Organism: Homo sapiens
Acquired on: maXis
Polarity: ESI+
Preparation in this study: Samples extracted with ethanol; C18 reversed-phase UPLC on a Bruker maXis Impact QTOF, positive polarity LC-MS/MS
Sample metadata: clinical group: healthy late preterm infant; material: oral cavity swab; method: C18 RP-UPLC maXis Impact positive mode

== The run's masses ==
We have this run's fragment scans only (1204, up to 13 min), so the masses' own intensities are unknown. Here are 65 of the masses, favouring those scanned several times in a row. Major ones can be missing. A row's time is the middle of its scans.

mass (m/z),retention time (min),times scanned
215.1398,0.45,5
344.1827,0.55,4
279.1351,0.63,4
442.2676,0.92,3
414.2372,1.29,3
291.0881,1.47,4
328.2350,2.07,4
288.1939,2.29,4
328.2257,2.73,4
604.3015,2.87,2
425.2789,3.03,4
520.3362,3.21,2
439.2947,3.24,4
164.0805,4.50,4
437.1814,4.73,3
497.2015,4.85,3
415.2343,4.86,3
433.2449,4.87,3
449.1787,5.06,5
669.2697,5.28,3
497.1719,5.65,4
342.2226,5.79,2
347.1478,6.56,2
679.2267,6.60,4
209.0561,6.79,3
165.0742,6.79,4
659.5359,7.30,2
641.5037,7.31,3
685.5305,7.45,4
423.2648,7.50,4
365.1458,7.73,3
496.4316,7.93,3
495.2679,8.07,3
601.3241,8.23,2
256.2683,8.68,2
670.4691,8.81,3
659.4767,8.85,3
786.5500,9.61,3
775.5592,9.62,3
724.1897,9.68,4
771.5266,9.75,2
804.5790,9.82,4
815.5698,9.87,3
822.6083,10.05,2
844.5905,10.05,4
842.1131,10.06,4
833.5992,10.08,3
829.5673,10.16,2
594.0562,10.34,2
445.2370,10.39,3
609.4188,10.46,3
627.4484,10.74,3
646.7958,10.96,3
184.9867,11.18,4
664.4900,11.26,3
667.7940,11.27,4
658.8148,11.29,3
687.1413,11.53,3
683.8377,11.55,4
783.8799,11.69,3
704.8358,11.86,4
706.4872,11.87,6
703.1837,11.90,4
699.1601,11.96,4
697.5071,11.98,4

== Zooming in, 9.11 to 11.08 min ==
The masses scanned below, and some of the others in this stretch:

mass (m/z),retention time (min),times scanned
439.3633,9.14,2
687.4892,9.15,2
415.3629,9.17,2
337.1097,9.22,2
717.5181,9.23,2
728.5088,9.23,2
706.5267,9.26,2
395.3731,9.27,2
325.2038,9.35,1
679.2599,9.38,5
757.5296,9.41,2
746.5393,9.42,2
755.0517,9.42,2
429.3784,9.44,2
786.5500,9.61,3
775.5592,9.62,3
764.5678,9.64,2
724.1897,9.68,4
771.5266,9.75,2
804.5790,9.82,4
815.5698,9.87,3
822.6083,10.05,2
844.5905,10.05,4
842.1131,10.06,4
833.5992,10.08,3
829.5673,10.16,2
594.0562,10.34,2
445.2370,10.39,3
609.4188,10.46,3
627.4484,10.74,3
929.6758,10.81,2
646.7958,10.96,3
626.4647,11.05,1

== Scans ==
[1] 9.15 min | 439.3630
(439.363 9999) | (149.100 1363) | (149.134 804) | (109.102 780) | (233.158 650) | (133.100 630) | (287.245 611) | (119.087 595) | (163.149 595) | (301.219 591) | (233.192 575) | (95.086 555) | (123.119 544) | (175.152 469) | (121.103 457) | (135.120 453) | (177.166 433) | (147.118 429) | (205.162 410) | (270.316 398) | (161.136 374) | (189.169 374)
Tentative formulas, best first: C27H51O2S+ 0.77. Under C27H51O2S+: fragments: 301.219 C17H33O2S+, 233.192 C16H25O+, 233.158 C12H25O2S+, 205.162 C11H25OS+, 189.169 C11H25S+, 175.152 C10H23S+, 163.149 C12H19+, 161.136 C9H21S+, 149.134 C11H17+, 149.100 C7H17OS+, 147.118 C11H15+, 119.087 C9H11+, 109.102 C8H13+, 95.086 C7H11+.

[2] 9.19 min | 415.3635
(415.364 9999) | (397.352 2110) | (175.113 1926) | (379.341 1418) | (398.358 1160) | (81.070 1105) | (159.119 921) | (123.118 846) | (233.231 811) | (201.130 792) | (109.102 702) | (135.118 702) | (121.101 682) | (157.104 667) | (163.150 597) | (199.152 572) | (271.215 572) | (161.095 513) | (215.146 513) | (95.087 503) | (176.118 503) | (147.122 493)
Neutral losses: H2O to 397.352, 2 H2O to 379.341. By mass alone: 163.150 C12H19+, 135.118 C10H15+, 123.118 C9H15+, 109.102 C8H13+, 95.087 C7H11+.

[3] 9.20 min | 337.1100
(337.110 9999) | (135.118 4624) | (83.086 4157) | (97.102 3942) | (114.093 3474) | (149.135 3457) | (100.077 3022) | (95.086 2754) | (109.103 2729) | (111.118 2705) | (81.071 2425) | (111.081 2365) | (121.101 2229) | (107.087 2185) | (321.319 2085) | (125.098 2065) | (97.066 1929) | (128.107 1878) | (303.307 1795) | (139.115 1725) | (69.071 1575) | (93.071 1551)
By mass alone: 135.118 C10H15+, 125.098 C8H13O+, 121.101 C9H13+, 111.118 C8H15+, 109.103 C8H13+, 107.087 C8H11+, 100.077 C5H10NO+, 97.102 C7H13+, 97.066 C6H9O+, 95.086 C7H11+, 93.071 C7H9+, 83.086 C6H11+, 81.071 C6H9+, 69.071 C5H9+.

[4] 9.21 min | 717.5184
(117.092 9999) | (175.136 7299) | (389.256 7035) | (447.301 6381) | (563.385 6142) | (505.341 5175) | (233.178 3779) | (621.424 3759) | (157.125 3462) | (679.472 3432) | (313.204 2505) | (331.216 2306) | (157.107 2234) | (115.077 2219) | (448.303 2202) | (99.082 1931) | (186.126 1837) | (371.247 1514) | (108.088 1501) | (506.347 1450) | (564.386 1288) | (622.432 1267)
By mass alone: 115.077 C6H11O2+, 99.082 C6H11O+.

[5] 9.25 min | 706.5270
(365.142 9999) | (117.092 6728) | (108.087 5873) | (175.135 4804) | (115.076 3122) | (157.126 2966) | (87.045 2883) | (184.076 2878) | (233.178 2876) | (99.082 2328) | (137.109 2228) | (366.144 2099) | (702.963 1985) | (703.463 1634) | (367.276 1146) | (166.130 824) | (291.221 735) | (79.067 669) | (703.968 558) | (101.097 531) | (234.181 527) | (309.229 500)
By mass alone: 101.097 C6H13O+, 99.082 C6H11O+, 87.045 C4H7O2+.

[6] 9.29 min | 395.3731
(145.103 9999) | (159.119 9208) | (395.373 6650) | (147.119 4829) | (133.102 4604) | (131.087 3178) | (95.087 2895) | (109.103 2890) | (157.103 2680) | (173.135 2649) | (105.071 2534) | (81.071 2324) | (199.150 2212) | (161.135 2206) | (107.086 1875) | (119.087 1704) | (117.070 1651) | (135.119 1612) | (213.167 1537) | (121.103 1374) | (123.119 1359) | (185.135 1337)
By mass alone: 135.119 C10H15+, 133.102 C10H13+, 131.087 C10H11+, 123.119 C9H15+, 119.087 C9H11+, 117.070 C9H9+, 109.103 C8H13+, 107.086 C8H11+, 105.071 C8H9+, 95.087 C7H11+, 81.071 C6H9+.

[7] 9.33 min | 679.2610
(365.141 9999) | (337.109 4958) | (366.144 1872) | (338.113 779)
Tentative formulas, best first: C33H43O15+ 0.41; C31H44NaO15+ 0.10.

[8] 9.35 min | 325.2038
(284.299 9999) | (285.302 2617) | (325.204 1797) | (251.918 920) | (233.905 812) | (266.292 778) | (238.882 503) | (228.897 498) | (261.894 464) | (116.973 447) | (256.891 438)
Tentative composition C18H29O5+. This spectrum alone may not be enough to confirm it. Some main peaks are unassigned, so the spectrum may be mixed.

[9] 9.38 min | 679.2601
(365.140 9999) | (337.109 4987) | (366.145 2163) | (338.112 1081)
Tentative formulas, best first: C33H43O15+ 0.38.

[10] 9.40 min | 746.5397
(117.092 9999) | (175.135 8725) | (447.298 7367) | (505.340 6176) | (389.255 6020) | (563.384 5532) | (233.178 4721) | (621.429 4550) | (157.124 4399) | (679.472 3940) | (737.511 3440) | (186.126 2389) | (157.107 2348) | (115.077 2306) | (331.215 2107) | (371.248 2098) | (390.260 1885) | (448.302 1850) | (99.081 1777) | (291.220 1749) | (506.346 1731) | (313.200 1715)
By mass alone: 157.124 C9H17O2+, 117.092 C6H13O2+, 115.077 C6H11O2+.

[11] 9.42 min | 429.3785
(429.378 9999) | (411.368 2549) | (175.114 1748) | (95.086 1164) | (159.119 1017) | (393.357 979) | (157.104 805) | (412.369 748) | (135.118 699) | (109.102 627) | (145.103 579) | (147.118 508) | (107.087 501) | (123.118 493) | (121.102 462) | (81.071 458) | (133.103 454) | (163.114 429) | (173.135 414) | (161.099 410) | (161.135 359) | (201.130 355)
The ion is C29H49O2+. Class: Steroids and steroid derivatives.
Annotated peaks: 429.378: C29H49O2+ (precursor); 175.114: C12H15O+; 163.114: C11H15O+; 159.119: C12H15+; 147.118: C11H15+; 145.103: C11H13+; 135.118: C10H15+; 133.103: C10H13+; 123.118: C9H15+; 121.102: C9H13+; 109.102: C8H13+; 107.087: C8H11+; 95.086: C7H11+; 81.071: C6H9+

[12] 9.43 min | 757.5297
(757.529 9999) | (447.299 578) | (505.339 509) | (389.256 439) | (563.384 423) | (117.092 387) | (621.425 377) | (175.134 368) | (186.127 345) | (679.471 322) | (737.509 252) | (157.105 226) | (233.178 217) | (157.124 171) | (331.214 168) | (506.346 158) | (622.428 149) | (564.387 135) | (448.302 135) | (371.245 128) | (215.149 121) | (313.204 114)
Tentative composition C42H75N2NaO6P+. This ion alone may not settle the call.
Annotated peaks: 757.529: C42H75N2NaO6P+ (precursor); 175.134: C9H19O3+; 117.092: C6H13O2+

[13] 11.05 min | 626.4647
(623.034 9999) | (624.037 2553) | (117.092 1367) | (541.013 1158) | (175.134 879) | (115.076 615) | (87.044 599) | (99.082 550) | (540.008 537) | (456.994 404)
By mass alone: 99.082 C6H11O+, 87.044 C4H7O2+.

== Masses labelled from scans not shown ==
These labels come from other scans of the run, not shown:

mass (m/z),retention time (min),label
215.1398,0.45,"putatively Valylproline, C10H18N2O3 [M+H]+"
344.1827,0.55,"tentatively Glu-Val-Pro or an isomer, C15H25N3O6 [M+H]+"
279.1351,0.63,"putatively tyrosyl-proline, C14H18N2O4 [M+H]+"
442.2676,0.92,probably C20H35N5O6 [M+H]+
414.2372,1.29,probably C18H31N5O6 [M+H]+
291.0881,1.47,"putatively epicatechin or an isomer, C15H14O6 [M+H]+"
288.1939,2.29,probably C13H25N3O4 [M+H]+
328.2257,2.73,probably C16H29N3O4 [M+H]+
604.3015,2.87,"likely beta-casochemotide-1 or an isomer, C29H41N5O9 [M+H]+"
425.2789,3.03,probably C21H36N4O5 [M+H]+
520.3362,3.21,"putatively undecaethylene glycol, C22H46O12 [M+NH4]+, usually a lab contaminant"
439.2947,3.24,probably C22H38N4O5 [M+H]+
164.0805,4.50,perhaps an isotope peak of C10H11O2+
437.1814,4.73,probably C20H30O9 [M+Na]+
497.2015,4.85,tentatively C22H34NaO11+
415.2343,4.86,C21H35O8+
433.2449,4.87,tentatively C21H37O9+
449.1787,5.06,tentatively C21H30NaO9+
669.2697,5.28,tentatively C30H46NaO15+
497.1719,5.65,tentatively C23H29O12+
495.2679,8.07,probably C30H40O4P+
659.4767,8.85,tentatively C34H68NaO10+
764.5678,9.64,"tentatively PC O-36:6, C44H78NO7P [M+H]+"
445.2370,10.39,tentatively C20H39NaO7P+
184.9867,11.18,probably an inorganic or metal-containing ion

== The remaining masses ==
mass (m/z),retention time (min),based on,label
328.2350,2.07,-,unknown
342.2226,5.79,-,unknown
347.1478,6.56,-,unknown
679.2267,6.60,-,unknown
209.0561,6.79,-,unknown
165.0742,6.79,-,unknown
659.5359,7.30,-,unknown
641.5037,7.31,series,"likely an ethoxylated polymer, in a series 44.026 Da apart in neutral mass"
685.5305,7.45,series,"likely an ethoxylated polymer, in a series 44.026 Da apart in neutral mass"
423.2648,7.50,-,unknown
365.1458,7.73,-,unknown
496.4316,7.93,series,"likely an ethoxylated polymer, in a series 44.026 Da apart in neutral mass"
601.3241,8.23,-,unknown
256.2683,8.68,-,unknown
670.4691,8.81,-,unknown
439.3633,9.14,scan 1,unknown
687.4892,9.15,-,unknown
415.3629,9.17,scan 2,unknown
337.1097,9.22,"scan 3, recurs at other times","unknown (perhaps background, or a peak's tail)"
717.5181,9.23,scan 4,unknown
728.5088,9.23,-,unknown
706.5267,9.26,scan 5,unknown
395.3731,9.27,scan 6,unknown
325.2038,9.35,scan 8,tentatively C18H29O5+ (the spectrum may be mixed)
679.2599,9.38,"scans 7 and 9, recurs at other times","unknown (perhaps background, or a peak's tail)"
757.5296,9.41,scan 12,tentatively C42H75N2NaO6P+
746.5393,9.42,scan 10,unknown
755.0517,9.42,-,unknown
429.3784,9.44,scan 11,C29H49O2+
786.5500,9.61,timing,probably [M+Na]+ of the molecule that gives 764.5678 (tentatively PC O-36:6)
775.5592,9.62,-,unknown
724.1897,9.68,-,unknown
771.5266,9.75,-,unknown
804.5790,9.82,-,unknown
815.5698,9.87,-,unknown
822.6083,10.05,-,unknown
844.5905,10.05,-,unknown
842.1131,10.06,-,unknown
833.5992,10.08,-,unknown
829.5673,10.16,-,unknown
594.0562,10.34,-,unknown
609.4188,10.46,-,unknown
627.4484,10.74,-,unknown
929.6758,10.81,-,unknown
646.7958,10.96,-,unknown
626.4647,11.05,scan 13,unknown
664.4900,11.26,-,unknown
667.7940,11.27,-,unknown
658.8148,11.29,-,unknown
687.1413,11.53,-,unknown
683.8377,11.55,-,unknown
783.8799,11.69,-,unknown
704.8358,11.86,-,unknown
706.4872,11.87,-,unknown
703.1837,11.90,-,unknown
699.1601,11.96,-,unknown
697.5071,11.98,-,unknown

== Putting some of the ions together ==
- At 9.64 min, 2 masses probably come from one molecule, tentatively PC O-36:6 (C44H78NO7P): 764.5678 [M+H]+ and 786.5500 [M+Na]+.